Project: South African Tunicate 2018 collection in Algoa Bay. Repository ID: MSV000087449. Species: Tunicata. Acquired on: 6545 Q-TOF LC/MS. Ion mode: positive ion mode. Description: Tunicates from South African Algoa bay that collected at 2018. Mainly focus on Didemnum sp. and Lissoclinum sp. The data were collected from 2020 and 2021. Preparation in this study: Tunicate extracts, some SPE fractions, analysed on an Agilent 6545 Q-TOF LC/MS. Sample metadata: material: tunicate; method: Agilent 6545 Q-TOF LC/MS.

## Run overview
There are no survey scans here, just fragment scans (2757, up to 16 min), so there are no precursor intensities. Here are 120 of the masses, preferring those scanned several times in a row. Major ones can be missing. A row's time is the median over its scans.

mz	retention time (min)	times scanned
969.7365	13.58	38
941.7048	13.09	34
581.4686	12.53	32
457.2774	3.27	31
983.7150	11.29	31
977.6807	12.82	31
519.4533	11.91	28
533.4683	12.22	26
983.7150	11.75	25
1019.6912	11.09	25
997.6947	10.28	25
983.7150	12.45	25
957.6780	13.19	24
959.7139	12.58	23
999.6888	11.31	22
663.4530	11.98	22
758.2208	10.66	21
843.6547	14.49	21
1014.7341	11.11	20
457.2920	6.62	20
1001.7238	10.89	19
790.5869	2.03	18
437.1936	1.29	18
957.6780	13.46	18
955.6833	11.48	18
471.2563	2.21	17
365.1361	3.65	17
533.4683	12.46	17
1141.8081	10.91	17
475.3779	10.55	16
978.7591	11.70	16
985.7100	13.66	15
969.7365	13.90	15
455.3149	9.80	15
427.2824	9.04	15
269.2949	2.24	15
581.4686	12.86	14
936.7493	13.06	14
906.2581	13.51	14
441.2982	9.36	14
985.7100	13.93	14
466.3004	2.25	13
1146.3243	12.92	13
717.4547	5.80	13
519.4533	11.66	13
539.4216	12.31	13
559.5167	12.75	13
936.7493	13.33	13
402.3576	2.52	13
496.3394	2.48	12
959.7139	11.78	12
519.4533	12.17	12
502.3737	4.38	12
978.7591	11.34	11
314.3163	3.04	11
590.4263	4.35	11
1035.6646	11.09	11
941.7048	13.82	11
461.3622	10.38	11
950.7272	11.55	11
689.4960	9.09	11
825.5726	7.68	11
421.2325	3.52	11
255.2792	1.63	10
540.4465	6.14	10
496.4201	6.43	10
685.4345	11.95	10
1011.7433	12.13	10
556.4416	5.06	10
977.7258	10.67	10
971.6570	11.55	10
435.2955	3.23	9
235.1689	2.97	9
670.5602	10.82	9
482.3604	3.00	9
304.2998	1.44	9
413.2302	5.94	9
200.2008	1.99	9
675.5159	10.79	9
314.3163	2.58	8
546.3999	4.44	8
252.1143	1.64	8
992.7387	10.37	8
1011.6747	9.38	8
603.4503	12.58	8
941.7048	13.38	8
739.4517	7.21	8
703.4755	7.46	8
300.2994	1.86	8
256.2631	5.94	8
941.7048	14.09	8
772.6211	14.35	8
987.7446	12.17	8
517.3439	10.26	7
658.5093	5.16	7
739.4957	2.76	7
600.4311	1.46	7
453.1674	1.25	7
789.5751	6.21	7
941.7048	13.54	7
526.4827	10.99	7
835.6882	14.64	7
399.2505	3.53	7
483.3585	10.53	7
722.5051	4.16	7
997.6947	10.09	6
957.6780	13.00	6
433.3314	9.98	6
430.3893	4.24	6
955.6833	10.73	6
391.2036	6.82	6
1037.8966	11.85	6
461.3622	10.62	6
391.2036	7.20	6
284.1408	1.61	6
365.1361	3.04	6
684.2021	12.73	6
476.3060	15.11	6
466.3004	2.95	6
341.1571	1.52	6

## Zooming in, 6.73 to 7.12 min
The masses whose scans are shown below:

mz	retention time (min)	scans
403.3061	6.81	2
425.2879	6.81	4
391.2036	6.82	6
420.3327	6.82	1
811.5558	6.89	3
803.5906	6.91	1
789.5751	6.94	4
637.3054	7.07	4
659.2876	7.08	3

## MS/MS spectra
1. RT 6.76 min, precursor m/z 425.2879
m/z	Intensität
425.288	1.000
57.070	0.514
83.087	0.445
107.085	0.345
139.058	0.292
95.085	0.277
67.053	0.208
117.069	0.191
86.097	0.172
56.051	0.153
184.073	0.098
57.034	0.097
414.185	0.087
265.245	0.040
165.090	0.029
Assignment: Fragments with one fitting formula: 107.085 C8H11+, 95.085 C7H11+, 86.097 C5H12N+, 57.070 C4H9+, 57.034 C3H5O+.

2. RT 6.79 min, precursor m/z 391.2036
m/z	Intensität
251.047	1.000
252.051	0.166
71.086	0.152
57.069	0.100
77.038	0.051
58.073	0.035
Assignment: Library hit: Isodecyl diphenyl phosphate; C22H31O4P; [M+H]+; CC(C)CCCCCCCOP(=O)(Oc1ccccc1)Oc1ccccc1.
Peaks:
  57.069: C4H9+ (*CC(C)C)
  71.086: C5H11+ (*CCC(C)C)
  77.038: C6H5+ phenyl
  251.047: C12H12O4P+ (*OP(=O)(Oc1ccccc1)Oc1ccccc1)

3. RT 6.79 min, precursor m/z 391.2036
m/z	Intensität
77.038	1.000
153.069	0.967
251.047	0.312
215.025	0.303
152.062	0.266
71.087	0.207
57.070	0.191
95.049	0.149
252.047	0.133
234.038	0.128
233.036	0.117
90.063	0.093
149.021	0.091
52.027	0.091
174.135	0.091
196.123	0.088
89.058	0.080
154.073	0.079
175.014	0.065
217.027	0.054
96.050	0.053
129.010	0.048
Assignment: Ion C22H32O4P+, likely [M+H]+ of C22H31O4P; structure open.
Peaks:
  57.070: C4H9+
  77.038: C6H5+
  95.049: C6H7O+
  152.062: C12H8+•
  153.069: C12H9+
  233.036: C12H10O3P+
  251.047: C12H12O4P+

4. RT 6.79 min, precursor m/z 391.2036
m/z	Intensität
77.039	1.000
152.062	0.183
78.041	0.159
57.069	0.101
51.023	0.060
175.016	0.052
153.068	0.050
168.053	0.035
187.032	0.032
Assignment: Ion formula probably C22H32O4P+.
Peaks:
  51.023: C4H3+
  57.069: C4H9+
  77.039: C6H5+
  152.062: C12H8+•
  153.068: C5H14O3P+
  175.016: C6H8O4P+
Ranked candidates for C22H31O4P [M+H]+:
  Isodecyl diphenyl phosphate, CC(C)CCCCCCCOP(=O)(Oc1ccccc1)Oc1ccccc1 (0.25)
  decyl diphenyl phosphate, CCCCCCCCCCOP(=O)(Oc1ccccc1)Oc1ccccc1 (0.03)
  none of these (0.72)

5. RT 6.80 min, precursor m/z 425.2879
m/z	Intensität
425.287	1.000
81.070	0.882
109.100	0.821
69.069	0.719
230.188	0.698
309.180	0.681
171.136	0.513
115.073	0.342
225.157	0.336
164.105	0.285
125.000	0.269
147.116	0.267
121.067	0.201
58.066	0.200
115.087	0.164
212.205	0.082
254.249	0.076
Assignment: [M+Na]+ of C22H42O6, probably Triethylene glycol bis(2-ethylhexanoate), CCCCC(CC)C(=O)OCCOCCOCCOC(=O)C(CC)CCCC. Another ion of the same compound would help confirm this.
Peaks:
  69.069: C5H9+
  81.070: C6H9+
  109.100: C8H13+
  147.116: C11H15+
  425.287: C22H42NaO6+ (precursor)

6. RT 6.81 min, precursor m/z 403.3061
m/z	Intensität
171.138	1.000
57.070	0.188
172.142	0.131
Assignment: Comes out with scan 5, and the two masses fit one molecule, C22H42O6, as [M+Na]+ there and [M+H]+ here. The ion is then C22H43O6+.
Peaks:
  57.070: C4H9+
  171.138: C10H19O2+
Ranked candidates for C22H42O6 [M+H]+:
  Triethylene glycol bis(2-ethylhexanoate), CCCCC(CC)C(=O)OCCOCCOCCOC(=O)C(CC)CCCC (0.45)
  CCCCC(CC)C(=O)OC(C)OCCOC(C)OC(=O)C(CC)CCCC (0.03)
  Span 40, CCCCCCCCCCCCCCCC(=O)OCC(O)C1OCC(O)C1O (0.03)
  CCCC(CCC)C(=O)OCCOCCOCCOC(=O)C(CCC)CCC (in silico) (0.03)
  none of these (0.46)

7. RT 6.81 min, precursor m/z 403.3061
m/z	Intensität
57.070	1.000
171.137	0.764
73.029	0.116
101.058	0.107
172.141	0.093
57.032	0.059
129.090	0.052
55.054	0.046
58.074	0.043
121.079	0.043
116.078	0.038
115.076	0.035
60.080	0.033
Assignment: Comes out with scan 5, and together they fit one molecule, C22H42O6, as [M+Na]+ there and [M+H]+ here. The ion is then C22H43O6+.
Peaks:
  55.054: C4H7+
  57.032: C3H5O+
  57.070: C4H9+
  73.029: C3H5O2+
  129.090: C7H13O2+
  171.137: C10H19O2+
Ranked candidates for C22H42O6 [M+H]+:
  Triethylene glycol bis(2-ethylhexanoate), CCCCC(CC)C(=O)OCCOCCOCCOC(=O)C(CC)CCCC (0.44)
  CCCCC(CC)C(=O)OC(C)OCCOC(C)OC(=O)C(CC)CCCC (0.03)
  Span 40, CCCCCCCCCCCCCCCC(=O)OCC(O)C1OCC(O)C1O (0.03)
  CCCC(CCC)C(=O)OCCOCCOCCOC(=O)C(CCC)CCC (in silico) (0.03)
  none of these (0.47)

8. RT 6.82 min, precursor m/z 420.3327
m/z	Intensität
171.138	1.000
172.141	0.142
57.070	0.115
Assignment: Appears at about the same time as scan 5, and the two masses fit one molecule, C22H42O6, as [M+Na]+ there and [M+NH4]+ here. [M+NH4]+ of C22H42O6, probably Triethylene glycol bis(2-ethylhexanoate), CCCCC(CC)C(=O)OCCOCCOCCOC(=O)C(CC)CCCC.
Peaks:
  57.070: C4H9+ (*CCCC)
  171.138: C10H19O2+ (*CCOC(=O)C(CC)CCCC)
Ranked candidates for C22H42O6 [M+NH4]+:
  Triethylene glycol bis(2-ethylhexanoate), CCCCC(CC)C(=O)OCCOCCOCCOC(=O)C(CC)CCCC (0.86)
  none of these (0.14)

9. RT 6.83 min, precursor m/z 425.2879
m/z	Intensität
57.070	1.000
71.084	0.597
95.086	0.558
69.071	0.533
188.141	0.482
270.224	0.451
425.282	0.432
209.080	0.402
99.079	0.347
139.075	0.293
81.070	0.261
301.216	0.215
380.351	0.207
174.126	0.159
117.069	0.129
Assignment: [M+Na]+ of C22H42O6, probably Triethylene glycol bis(2-ethylhexanoate), CCCCC(CC)C(=O)OCCOCCOCCOC(=O)C(CC)CCCC. Another ion of the same compound would help confirm this.
Peaks:
  57.070: C4H9+ (*CCCC)
  69.071: C5H9+
  81.070: C6H9+
  95.086: C7H11+
  117.069: C9H9+
  139.075: C8H11O2+
  301.216: C20H29O2+
  425.282: C22H42NaO6+ (precursor)

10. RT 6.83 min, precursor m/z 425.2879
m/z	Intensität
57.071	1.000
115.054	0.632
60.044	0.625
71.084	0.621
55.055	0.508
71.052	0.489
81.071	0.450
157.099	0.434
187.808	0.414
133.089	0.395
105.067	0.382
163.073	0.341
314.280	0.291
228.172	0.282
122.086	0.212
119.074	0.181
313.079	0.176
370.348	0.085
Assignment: Composition C22H42NaO6+; not identified further. Another ion of the same compound would help confirm this.

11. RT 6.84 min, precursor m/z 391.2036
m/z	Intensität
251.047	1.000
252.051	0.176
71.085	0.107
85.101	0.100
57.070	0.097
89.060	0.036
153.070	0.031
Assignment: Isodecyl diphenyl phosphate, C22H31O4P, [M+H]+, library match (level 2). SMILES CC(C)CCCCCCCOP(=O)(Oc1ccccc1)Oc1ccccc1.
Peaks:
  57.070: C4H9+ (*CC(C)C)
  71.085: C5H11+ (*CCC(C)C)
  85.101: C6H13+
  153.070: C12H9+
  251.047: C12H12O4P+ (*OP(=O)(Oc1ccccc1)Oc1ccccc1)

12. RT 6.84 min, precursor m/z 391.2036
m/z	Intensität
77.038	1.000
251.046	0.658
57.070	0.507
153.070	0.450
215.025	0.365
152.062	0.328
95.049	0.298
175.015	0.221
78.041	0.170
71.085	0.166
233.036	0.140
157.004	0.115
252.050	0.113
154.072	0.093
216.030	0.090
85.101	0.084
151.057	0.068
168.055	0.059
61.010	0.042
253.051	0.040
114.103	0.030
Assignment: Ion C22H32O4P+, likely [M+H]+ of C22H31O4P; structure open. Likely class: Organic phosphoric acids and derivatives.
Peaks:
  57.070: C4H9+
  71.085: C5H11+
  77.038: C6H5+
  85.101: C6H13+
  95.049: C6H7O+
  152.062: C12H8+•
  153.070: C12H9+
  175.015: C6H8O4P+
  233.036: C12H10O3P+
  251.046: C12H12O4P+

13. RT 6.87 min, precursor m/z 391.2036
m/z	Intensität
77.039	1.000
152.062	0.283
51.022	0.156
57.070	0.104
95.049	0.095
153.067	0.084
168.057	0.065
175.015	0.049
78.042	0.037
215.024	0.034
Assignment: Ion formula probably C22H32O4P+. Likely class: Organic phosphoric acids and derivatives.
Peaks:
  51.022: C4H3+
  57.070: C4H9+
  77.039: C6H5+
  95.049: C6H7O+
  152.062: C12H8+•
  175.015: C6H8O4P+
Ranked candidates for C22H31O4P [M+H]+:
  Isodecyl diphenyl phosphate, CC(C)CCCCCCCOP(=O)(Oc1ccccc1)Oc1ccccc1 (0.25)
  decyl diphenyl phosphate, CCCCCCCCCCOP(=O)(Oc1ccccc1)Oc1ccccc1 (0.03)
  none of these (0.72)

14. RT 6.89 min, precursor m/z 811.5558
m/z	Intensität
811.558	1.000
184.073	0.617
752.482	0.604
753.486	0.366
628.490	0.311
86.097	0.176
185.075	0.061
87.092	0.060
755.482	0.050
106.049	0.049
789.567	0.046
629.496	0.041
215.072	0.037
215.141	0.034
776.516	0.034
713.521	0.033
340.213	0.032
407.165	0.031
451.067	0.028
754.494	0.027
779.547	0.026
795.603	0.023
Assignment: Ion formula probably C42H81N2NaO9P+.
Peaks:
  86.097: C5H12N+
  87.092: C4H11N2+
  215.141: C13H20NaO+
  752.482: C39H72NNaO9P+ (C3H9N lost)
  811.558: C42H81N2NaO9P+ (precursor)

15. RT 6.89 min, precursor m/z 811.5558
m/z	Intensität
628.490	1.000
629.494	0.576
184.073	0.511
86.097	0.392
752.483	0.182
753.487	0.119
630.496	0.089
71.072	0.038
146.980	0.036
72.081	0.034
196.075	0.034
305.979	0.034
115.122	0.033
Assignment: Ion formula probably C42H81N2NaO9P+.
Peaks:
  86.097: C5H12N+
  752.483: C39H72NNaO9P+ (C3H9N lost)

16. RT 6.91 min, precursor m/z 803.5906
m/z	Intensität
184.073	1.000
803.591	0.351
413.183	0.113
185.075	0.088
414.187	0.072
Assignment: Ion formula probably C43H84N2O9P+.
Peaks:
  413.183: C19H30N2O6P+
  803.591: C43H84N2O9P+ (precursor)

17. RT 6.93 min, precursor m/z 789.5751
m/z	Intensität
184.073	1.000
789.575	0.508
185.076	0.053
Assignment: Ion formula probably C42H82N2O9P+.

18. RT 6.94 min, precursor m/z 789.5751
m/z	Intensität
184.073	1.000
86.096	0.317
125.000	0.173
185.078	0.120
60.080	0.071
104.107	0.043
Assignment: Ion formula probably C42H82N2O9P+. This scan alone may not settle the call.
Peaks:
  60.080: C3H10N+
  86.096: C5H12N+
  104.107: C5H14NO+
  125.000: C2H6O4P+

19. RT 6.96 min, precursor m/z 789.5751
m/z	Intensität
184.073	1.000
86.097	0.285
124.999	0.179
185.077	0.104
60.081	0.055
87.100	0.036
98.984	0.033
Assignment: Ion formula probably C42H82N2O9P+. This scan alone may not settle the call.
Peaks:
  60.081: C3H10N+
  86.097: C5H12N+
  124.999: C2H6O4P+

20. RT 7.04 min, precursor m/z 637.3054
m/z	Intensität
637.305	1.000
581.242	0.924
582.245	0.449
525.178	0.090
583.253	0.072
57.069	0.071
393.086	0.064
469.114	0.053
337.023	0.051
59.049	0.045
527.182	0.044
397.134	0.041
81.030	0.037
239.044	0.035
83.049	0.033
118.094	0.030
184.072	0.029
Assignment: Ion formula probably C23H46N6NaO13+. This scan alone may not settle the call.
Peaks:
  57.069: C4H9+
  59.049: C3H7O+
  469.114: C11H22N6NaO13+
  525.178: C15H30N6NaO13+
  581.242: C19H38N6NaO13+ (C4H8 lost)
  583.253: C19H40N6NaO13+ (C4H6 lost)
  637.305: C23H46N6NaO13+ (precursor)

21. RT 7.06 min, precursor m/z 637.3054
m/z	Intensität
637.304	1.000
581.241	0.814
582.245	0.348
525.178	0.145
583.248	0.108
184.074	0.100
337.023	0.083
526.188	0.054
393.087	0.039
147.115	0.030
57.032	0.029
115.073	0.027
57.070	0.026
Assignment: Ion formula probably C23H46N6NaO13+. This scan alone may not settle the call.
Peaks:
  393.087: C10H18N4NaO11+
  525.178: C15H30N6NaO13+
  581.241: C19H38N6NaO13+ (C4H8 lost)
  637.304: C23H46N6NaO13+ (precursor)

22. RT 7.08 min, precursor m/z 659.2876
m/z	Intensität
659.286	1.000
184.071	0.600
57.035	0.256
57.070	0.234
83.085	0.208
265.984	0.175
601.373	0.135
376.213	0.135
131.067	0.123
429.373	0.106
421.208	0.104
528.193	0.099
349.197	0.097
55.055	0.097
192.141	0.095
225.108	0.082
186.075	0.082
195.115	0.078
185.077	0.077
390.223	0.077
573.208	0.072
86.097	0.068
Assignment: Fragments with one fitting formula: 86.097 C5H12N+, 83.085 C6H11+, 57.070 C4H9+, 55.055 C4H7+.

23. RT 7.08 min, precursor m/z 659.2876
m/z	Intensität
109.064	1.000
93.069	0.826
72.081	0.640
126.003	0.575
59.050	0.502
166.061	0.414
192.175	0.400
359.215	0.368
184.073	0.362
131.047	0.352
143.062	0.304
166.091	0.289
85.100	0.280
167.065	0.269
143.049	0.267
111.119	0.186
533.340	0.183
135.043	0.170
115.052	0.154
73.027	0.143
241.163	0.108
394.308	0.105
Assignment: Fragments with one fitting formula: 93.069 C7H9+, 85.100 C6H13+, 73.027 C3H5O2+, 72.081 C4H10N+, 59.050 C3H7O+.

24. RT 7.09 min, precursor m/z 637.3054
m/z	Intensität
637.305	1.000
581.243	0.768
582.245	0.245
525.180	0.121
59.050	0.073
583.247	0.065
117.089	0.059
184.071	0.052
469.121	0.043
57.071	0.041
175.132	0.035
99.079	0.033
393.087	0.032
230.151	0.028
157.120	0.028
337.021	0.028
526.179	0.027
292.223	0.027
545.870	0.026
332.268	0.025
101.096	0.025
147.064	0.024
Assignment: Ion formula probably C23H46N6NaO13+. This scan alone may not settle the call.

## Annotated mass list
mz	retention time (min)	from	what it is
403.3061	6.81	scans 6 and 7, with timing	probably [M+H]+ of the molecule that gives 420.3327 (likely Triethylene glycol bis(2-ethylhexanoate)), usually a lab contaminant
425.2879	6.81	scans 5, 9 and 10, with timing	probably [M+Na]+ of the molecule that gives 420.3327 (likely Triethylene glycol bis(2-ethylhexanoate)), usually a lab contaminant
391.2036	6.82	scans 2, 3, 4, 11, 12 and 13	putatively Isodecyl diphenyl phosphate, C22H31O4P [M+H]+, usually a lab contaminant
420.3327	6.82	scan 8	likely Triethylene glycol bis(2-ethylhexanoate), C22H42O6 [M+NH4]+, usually a lab contaminant
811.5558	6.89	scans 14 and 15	tentatively C42H81N2NaO9P+
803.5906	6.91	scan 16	tentatively C43H84N2O9P+
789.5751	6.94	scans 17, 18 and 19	tentatively C42H82N2O9P+
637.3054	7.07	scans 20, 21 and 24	tentatively C23H46N6NaO13+
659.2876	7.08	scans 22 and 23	unknown

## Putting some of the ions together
- At 6.82 min, 3 masses probably come from one molecule, likely Triethylene glycol bis(2-ethylhexanoate) (C22H42O6), usually a lab contaminant: 420.3327 [M+NH4]+, 403.3061 [M+H]+ and 425.2879 [M+Na]+.